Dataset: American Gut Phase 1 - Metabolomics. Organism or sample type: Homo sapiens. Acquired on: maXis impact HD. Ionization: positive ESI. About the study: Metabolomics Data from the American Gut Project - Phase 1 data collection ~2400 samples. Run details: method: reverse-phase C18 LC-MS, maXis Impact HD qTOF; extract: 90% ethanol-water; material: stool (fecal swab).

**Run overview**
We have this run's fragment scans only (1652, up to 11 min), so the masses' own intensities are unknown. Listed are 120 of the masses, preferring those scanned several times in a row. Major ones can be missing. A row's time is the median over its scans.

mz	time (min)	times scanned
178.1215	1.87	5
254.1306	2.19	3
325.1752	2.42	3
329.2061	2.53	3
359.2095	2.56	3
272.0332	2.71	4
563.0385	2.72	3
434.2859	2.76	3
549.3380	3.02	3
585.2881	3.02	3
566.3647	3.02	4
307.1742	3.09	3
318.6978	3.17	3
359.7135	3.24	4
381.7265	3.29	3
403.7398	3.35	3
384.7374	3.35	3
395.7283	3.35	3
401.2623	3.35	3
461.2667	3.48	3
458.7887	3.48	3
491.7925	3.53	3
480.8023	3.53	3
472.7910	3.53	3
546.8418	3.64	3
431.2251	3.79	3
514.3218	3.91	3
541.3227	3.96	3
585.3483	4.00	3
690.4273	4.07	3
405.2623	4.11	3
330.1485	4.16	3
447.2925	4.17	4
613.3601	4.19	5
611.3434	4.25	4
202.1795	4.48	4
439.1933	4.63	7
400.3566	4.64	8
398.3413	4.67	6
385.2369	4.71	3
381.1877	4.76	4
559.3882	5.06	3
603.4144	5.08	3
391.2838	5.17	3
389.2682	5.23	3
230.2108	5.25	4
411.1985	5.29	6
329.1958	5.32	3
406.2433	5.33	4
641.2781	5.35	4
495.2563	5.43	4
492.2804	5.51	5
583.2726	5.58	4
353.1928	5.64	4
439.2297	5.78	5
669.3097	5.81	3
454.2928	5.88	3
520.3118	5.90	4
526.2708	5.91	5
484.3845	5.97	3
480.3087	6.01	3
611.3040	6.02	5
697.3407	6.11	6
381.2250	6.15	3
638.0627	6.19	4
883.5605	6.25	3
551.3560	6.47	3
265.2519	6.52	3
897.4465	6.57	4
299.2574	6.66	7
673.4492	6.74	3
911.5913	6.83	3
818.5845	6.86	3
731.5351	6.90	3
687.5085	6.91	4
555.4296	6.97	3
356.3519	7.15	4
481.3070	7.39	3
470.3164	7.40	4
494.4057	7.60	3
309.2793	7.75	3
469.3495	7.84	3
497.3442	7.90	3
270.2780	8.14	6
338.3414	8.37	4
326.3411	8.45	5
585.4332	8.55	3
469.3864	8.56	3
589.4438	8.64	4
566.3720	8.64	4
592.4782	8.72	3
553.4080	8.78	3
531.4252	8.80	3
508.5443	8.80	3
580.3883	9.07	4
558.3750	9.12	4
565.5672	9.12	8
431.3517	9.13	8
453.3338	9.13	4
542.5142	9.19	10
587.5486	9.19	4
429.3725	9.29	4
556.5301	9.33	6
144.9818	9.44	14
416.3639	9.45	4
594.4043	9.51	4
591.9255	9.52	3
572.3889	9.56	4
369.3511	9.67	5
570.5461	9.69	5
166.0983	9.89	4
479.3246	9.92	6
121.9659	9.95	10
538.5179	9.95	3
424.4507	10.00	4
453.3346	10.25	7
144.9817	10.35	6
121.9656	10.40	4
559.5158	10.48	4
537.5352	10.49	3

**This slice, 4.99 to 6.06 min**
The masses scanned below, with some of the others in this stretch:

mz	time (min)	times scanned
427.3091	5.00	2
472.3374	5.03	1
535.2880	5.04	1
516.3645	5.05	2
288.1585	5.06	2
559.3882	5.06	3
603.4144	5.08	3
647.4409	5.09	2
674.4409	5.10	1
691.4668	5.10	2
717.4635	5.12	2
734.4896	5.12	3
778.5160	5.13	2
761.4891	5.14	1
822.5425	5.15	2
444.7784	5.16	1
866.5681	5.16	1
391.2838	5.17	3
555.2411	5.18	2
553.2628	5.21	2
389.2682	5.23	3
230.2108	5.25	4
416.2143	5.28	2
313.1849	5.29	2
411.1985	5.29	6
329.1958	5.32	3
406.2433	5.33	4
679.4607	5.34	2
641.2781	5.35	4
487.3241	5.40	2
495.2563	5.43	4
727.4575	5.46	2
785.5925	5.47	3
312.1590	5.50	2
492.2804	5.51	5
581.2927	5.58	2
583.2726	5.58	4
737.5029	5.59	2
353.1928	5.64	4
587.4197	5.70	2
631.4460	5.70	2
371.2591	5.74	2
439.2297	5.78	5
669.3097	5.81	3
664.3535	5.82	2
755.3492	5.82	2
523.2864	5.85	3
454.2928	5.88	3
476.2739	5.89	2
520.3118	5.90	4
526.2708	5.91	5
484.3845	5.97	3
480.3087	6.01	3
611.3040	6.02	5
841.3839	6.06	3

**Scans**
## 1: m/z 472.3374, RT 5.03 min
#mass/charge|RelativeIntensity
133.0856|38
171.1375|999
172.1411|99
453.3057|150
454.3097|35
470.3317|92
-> Formula candidates: C24H46N3O6+ 0.20. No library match.

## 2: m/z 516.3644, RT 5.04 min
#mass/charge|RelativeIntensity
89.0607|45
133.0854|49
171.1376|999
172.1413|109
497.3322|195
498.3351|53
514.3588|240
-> Formula candidates: C26H50N3O7+ 0.16. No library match.

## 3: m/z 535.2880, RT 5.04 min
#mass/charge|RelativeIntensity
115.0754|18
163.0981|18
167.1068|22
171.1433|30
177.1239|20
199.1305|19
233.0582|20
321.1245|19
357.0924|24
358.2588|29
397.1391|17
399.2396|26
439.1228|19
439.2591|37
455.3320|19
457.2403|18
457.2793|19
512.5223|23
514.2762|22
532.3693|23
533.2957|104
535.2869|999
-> Mass differences fit C6H6 to 457.2403, SO3 to 455.3320. Small ions: 115.0754 C6H11O2+. No confident formula. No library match.

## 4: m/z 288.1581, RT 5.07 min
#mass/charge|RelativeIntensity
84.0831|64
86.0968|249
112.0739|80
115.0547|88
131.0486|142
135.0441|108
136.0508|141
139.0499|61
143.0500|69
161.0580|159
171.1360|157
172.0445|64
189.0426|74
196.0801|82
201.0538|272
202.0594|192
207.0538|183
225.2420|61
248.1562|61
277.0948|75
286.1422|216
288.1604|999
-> Best ion formula, uncertain: C17H22NO3+. This scan alone may not settle the call.

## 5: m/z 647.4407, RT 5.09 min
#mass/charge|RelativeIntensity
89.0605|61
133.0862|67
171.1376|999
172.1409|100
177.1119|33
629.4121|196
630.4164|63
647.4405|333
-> Small ions: 133.0862 C6H13O3+, 89.0605 C4H9O2+. Formula candidates: C40H59N2O5+ 0.36. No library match.

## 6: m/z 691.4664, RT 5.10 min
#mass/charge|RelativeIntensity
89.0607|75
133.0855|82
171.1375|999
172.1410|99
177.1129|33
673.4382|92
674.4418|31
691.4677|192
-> [M+NH4]+ of C32H64O14; best candidate, uncertain: CCCCCCCC(=O)OCCOCCOCCOCCOCCOCCOCCOCCOCCOCCOCCOCCO. What was isolated is the M+1 isotope of that ion.

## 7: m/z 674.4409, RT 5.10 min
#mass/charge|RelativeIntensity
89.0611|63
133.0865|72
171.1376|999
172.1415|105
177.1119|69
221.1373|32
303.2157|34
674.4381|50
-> Small ions: 133.0865 C6H13O3+. Formula candidates: C35H65NO9P+ 0.12. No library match.

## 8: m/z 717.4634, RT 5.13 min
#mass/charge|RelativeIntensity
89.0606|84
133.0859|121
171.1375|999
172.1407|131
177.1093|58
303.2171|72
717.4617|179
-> Likely CCCCCCCC(=O)OCCOCCOCCOCCOCCOCCOCCOCCOCCOCCOCCOCCOCCO (C34H68O15, [M+H]+). Likely class: Fatty Acyls.
Structure candidates for C34H68O15 [M+H]+, most likely first: CCCCCCCC(=O)OCCOCCOCCOCCOCCOCCOCCOCCOCCOCCOCCOCCOCCO (0.75); something else (0.25)
Peaks: 133.0859 = C6H13O3+ (*CCOCCOCCO); 171.1375 = C10H19O2+ (*CCOC(=O)CCCCCCC); 303.2171 = C16H31O5+ (*CCOCCOCCOCCOC(=O)CCCCCCC); 717.4617 = C34H69O15+ (precursor)

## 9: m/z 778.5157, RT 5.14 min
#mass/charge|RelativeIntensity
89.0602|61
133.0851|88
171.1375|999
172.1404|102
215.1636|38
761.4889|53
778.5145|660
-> Likely CCCCCCCC(=O)OCCOCCOCCOCCOCCOCCOCCOCCOCCOCCOCCOCCOCCOCCO (C36H72O16, [M+NH4]+).
Structure candidates for C36H72O16 [M+NH4]+, most likely first: CCCCCCCC(=O)OCCOCCOCCOCCOCCOCCOCCOCCOCCOCCOCCOCCOCCOCCO (0.72); CCCCC(CC)C(=O)OCCOCCOCCOCCOCCOCCOCCOCCOCCOCCOCCOCCOCCOCCO (0.04); something else (0.24)
Peaks: 89.0602 = C4H9O2+ (*CCOCCO); 133.0851 = C6H13O3+ (*CCOCCOCCO); 171.1375 = C10H19O2+ (*CCOC(=O)CCCCCCC); 761.4889 = C36H73O16+ (NH3 lost); 778.5145 = C36H76NO16+ (precursor)

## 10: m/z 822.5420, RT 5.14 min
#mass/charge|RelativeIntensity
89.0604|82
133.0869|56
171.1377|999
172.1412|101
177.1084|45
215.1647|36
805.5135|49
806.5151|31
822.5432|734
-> Likely CCCCCCCC(=O)OCCOCCOCCOCCOCCOCCOCCOCCOCCOCCOCCOCCOCCOCCOCCO (C38H76O17, [M+NH4]+).
Structure candidates for C38H76O17 [M+NH4]+, most likely first: CCCCCCCC(=O)OCCOCCOCCOCCOCCOCCOCCOCCOCCOCCOCCOCCOCCOCCOCCO (0.73); CCCCC(CC)C(=O)OCCOCCOCCOCCOCCOCCOCCOCCOCCOCCOCCOCCOCCOCCOCCO (0.04); something else (0.23)
Peaks: 89.0604 = C4H9O2+ (*CCOCCO); 171.1377 = C10H19O2+ (*CCOC(=O)CCCCCCC); 805.5135 = C38H77O17+ (NH3 lost); 822.5432 = C38H80NO17+ (precursor)

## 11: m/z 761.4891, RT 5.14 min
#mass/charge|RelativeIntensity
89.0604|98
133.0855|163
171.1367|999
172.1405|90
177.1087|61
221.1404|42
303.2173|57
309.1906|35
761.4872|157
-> Comes out with scan 9, and the two masses fit one molecule, C36H72O16, as [M+NH4]+ there and [M+H]+ here. [M+H]+ of C36H72O16; best candidate, uncertain: CCCCCCCC(=O)OCCOCCOCCOCCOCCOCCOCCOCCOCCOCCOCCOCCOCCOCCO.
Structure candidates for C36H72O16 [M+H]+, most likely first: CCCCCCCC(=O)OCCOCCOCCOCCOCCOCCOCCOCCOCCOCCOCCOCCOCCOCCO (0.68); CCCCC(CC)C(=O)OCCOCCOCCOCCOCCOCCOCCOCCOCCOCCOCCOCCOCCOCCO (0.06); something else (0.26)
Peaks: 89.0604 = C4H9O2+; 133.0855 = C6H13O3+; 171.1367 = C10H19O2+; 303.2173 = C16H31O5+; 761.4872 = C36H73O16+ (precursor)

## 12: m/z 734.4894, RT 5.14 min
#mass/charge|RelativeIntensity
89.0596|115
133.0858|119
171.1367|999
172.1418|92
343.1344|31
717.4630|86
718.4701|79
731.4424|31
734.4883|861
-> Elutes with scan 8, and together they fit one molecule, C34H68O15, as [M+H]+ there and [M+NH4]+ here. Likely CCCCCCCC(=O)OCCOCCOCCOCCOCCOCCOCCOCCOCCOCCOCCOCCOCCO (C34H68O15, [M+NH4]+).
Structure candidates for C34H68O15 [M+NH4]+, most likely first: CCCCCCCC(=O)OCCOCCOCCOCCOCCOCCOCCOCCOCCOCCOCCOCCOCCO (0.72); CCCCC(CC)C(=O)OCCOCCOCCOCCOCCOCCOCCOCCOCCOCCOCCOCCOCCO (0.04); something else (0.24)
Peaks: 89.0596 = C4H9O2+ (*CCOCCO); 133.0858 = C6H13O3+ (*CCOCCOCCO); 171.1367 = C10H19O2+ (*CCOC(=O)CCCCCCC); 717.4630 = C34H69O15+ (NH3 lost); 734.4883 = C34H72NO15+ (precursor)

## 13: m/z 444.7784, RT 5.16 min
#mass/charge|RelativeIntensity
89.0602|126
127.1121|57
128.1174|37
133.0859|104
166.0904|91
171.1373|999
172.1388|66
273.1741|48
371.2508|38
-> Small ions: 133.0859 C6H13O3+, 127.1121 C8H15O+, 89.0602 C4H9O2+. No confident formula. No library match.

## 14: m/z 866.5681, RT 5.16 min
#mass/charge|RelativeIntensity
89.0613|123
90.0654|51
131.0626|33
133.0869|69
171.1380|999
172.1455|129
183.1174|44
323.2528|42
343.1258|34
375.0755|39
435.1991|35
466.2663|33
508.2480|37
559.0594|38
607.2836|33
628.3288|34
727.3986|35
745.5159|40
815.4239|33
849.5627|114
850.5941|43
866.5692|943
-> [M+NH4]+ of C40H80O18; best candidate, uncertain: CCCCCCCC(=O)OCCOCCOCCOCCOCCOCCOCCOCCOCCOCCOCCOCCOCCOCCOCCOCCO. This scan alone may not settle the call.
Structure candidates for C40H80O18 [M+NH4]+, most likely first: CCCCCCCC(=O)OCCOCCOCCOCCOCCOCCOCCOCCOCCOCCOCCOCCOCCOCCOCCOCCO (0.68); something else (0.32)
Peaks: 171.1380 = C10H19O2+; 183.1174 = C14H15+; 866.5692 = C40H84NO18+ (precursor)

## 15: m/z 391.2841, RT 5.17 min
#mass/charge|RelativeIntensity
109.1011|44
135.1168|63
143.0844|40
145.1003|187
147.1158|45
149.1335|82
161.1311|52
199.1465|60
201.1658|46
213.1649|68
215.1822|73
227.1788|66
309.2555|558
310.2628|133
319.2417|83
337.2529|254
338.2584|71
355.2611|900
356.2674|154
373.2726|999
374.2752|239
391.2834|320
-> Tentative: 12-Ketolithocholic acid (C24H38O4, [M+H]+), CC(CCC(=O)O)C1CCC2C3CCC4CC(O)CCC4(C)C3CC(=O)C12C, or a close isomer.
Peaks: 145.1003 = C11H13+; 199.1465 = C15H19+; 227.1788 = C17H23+; 309.2555 = C23H33+; 319.2417 = C24H31+; 337.2529 = C24H33O+ (3 H2O lost); 355.2611 = C24H35O2+ (2 H2O lost); 373.2726 = C24H37O3+ (H2O lost); 391.2834 = C24H39O4+ (precursor)

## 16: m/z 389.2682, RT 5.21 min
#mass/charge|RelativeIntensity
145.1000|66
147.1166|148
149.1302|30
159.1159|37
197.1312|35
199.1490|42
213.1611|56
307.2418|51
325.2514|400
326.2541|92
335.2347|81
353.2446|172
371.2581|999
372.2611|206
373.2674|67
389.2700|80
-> Ion formula C24H37O4+; adduct and structure open.
Peaks: 145.1000 = C11H13+; 147.1166 = C11H15+; 199.1490 = C15H19+; 307.2418 = C23H31+; 325.2514 = C23H33O+ (CH2O2 + H2O lost); 335.2347 = C24H31O+ (3 H2O lost); 371.2581 = C24H35O3+ (H2O lost); 389.2700 = C24H37O4+ (precursor)

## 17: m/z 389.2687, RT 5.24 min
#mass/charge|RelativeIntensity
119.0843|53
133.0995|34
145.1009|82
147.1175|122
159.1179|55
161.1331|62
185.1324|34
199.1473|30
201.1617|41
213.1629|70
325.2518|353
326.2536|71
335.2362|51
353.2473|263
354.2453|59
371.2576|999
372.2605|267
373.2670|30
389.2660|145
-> Ion formula C24H37O4+; adduct and structure open.
Peaks: 119.0843 = C9H11+; 145.1009 = C11H13+; 147.1175 = C11H15+; 161.1331 = C12H17+; 213.1629 = C16H21+; 325.2518 = C23H33O+ (CH2O2 + H2O lost); 335.2362 = C24H31O+ (3 H2O lost); 353.2473 = C24H33O2+ (2 H2O lost); 371.2576 = C24H35O3+ (H2O lost); 389.2660 = C24H37O4+ (precursor)

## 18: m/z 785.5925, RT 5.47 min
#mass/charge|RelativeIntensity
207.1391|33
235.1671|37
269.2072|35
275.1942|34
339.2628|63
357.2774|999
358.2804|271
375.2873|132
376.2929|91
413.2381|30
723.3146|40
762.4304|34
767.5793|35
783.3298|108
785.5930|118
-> Ion formula C48H81O8+; adduct and structure open.
Peaks: 357.2774 = C24H37O2+; 375.2873 = C24H39O3+; 785.5930 = C48H81O8+ (precursor)

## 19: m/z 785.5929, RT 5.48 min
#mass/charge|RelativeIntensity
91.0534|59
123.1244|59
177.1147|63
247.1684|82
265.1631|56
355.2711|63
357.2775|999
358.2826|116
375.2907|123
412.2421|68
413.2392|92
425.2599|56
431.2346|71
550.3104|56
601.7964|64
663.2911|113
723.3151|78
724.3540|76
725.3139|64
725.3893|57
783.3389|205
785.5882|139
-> Ion formula C48H81O8+; adduct and structure open.
Peaks: 91.0534 = C7H7+; 247.1684 = C16H23O2+; 265.1631 = C12H25O6+; 357.2775 = C24H37O2+; 375.2907 = C24H39O3+; 785.5882 = C48H81O8+ (precursor)

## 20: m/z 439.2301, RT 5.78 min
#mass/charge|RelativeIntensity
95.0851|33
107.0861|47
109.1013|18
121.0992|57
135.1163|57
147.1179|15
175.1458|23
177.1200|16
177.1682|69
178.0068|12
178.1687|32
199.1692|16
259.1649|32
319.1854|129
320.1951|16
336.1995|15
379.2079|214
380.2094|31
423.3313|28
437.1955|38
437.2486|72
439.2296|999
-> Likely formula C21H36O8 ([M+Na]+, ion C21H36NaO8+).
Peaks: 95.0851 = C7H11+; 107.0861 = C8H11+; 109.1013 = C8H13+; 135.1163 = C10H15+; 199.1692 = C12H23O2+; 259.1649 = C15H24NaO2+; 319.1854 = C17H28NaO4+; 379.2079 = C19H32NaO6+ (C2H4O2 lost); 439.2296 = C21H36NaO8+ (precursor)

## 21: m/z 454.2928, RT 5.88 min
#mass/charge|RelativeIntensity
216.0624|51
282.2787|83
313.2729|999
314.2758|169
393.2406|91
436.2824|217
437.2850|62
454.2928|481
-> LPE 16:0, C21H44NO7P, [M+H]+; lysophosphatidylethanolamine by its class-specific fragments.
Peaks: 216.0624 = C5H15NO6P+; 282.2787 = C18H36NO+; 313.2729 = C19H37O3+; 393.2406 = C19H38O6P+ (C2H7NO lost); 436.2824 = C21H43NO6P+ (H2O lost); 454.2928 = C21H45NO7P+ (precursor)

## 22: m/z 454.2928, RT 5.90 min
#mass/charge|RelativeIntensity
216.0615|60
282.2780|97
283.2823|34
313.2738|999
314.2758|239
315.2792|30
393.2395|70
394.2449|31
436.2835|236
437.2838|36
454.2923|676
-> LPE 16:0, C21H44NO7P, [M+H]+; lysophosphatidylethanolamine by its class-specific fragments.
Peaks: 216.0615 = C5H15NO6P+; 282.2780 = C18H36NO+; 313.2738 = C19H37O3+; 393.2395 = C19H38O6P+ (C2H7NO lost); 436.2835 = C21H43NO6P+ (H2O lost); 454.2923 = C21H45NO7P+ (precursor)

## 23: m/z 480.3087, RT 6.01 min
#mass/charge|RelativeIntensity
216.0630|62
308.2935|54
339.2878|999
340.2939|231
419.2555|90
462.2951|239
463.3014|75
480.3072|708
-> [M+H]+ of LPE 18:1, C23H46NO7P (rule-based lipid annotation).
Peaks: 216.0630 = C5H15NO6P+; 308.2935 = C20H38NO+; 339.2878 = C21H39O3+; 419.2555 = C21H40O6P+ (C2H7NO lost); 462.2951 = C23H45NO6P+ (H2O lost); 480.3072 = C23H47NO7P+ (precursor)

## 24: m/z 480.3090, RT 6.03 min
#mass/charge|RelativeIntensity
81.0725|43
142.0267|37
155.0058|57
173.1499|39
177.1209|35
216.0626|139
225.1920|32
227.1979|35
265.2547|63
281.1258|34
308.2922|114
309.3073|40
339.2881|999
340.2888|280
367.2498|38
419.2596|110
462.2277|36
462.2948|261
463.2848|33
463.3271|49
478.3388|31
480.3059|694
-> LPE 18:1, C23H46NO7P, [M+H]+; lysophosphatidylethanolamine by its class-specific fragments.
Peaks: 216.0626 = C5H15NO6P+; 308.2922 = C20H38NO+; 339.2881 = C21H39O3+; 462.2948 = C23H45NO6P+ (H2O lost); 480.3059 = C23H47NO7P+ (precursor)

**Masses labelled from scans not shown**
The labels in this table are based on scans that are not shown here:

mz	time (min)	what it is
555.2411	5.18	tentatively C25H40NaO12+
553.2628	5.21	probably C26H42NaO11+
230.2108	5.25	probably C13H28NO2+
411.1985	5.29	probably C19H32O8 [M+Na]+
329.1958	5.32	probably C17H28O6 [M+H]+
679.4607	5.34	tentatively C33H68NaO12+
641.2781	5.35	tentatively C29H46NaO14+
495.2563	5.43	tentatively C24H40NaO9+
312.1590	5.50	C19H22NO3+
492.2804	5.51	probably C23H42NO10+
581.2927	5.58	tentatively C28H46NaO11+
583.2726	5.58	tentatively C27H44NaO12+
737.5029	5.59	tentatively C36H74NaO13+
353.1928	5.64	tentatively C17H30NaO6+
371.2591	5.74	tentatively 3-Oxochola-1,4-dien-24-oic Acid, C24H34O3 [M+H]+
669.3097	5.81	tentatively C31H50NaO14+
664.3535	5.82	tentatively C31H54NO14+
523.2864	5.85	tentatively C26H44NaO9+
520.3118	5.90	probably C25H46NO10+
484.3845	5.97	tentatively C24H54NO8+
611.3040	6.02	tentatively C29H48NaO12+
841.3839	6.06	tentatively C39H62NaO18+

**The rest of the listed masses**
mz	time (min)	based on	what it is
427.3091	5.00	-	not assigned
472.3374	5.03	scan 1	not assigned
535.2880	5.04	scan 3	not assigned
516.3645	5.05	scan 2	not assigned
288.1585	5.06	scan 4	tentatively C17H22NO3+
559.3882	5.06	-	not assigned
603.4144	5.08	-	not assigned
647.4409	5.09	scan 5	not assigned
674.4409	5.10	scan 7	not assigned
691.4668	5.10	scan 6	perhaps an isotope peak of C32H68NO14+
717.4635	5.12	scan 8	likely CCCCCCCC(=O)OCCOCCOCCOCCOCCOCCOCCOCCOCCOCCOCCOCCOCCO, C34H68O15 [M+H]+, usually a lab contaminant
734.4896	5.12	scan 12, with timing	probably [M+NH4]+ of the molecule that gives 717.4635 (C34H68O15), usually a lab contaminant
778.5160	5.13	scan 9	likely CCCCCCCC(=O)OCCOCCOCCOCCOCCOCCOCCOCCOCCOCCOCCOCCOCCOCCO, C36H72O16 [M+NH4]+, usually a lab contaminant
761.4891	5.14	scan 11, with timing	probably [M+H]+ of the molecule that gives 778.5160 (C36H72O16), usually a lab contaminant
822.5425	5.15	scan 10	likely CCCCCCCC(=O)OCCOCCOCCOCCOCCOCCOCCOCCOCCOCCOCCOCCOCCOCCOCCO, C38H76O17 [M+NH4]+, usually a lab contaminant
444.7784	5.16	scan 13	not assigned
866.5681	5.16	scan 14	tentatively CCCCCCCC(=O)OCCOCCOCCOCCOCCOCCOCCOCCOCCOCCOCCOCCOCCOCCOCCOCCO, C40H80O18 [M+NH4]+, usually a lab contaminant
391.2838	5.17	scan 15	tentatively 12-Ketolithocholic acid or an isomer, C24H38O4 [M+H]+
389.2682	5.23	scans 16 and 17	C24H37O4+
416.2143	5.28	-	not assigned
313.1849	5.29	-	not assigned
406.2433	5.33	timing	probably [M+NH4]+ of the molecule that gives 411.1985 (C19H32O8)
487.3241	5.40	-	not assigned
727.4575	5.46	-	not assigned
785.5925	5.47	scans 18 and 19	C48H81O8+
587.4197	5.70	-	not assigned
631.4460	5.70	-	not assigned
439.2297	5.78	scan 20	probably C21H36O8 [M+Na]+
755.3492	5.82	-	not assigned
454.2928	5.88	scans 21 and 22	LPE 16:0, C21H44NO7P [M+H]+
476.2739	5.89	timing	probably [M+Na]+ of the molecule that gives 454.2928 (LPE 16:0)
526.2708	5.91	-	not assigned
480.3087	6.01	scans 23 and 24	LPE 18:1, C23H46NO7P [M+H]+

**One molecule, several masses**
- At 5.12 min, 2 masses probably come from one molecule, likely CCCCCCCC(=O)OCCOCCOCCOCCOCCOCCOCCOCCOCCOCCOCCOCCOCCO (C34H68O15), usually a lab contaminant: 717.4635 [M+H]+ and 734.4896 [M+NH4]+.
- At 5.13 min, 2 masses probably come from one molecule, likely CCCCCCCC(=O)OCCOCCOCCOCCOCCOCCOCCOCCOCCOCCOCCOCCOCCOCCO (C36H72O16), usually a lab contaminant: 778.5160 [M+NH4]+ and 761.4891 [M+H]+.
- At 5.29 min, 2 masses probably come from one molecule, C19H32O8: 411.1985 [M+Na]+ and 406.2433 [M+NH4]+.
- At 5.88 min, 2 masses probably come from one molecule, LPE 16:0 (C21H44NO7P): 454.2928 [M+H]+ and 476.2739 [M+Na]+.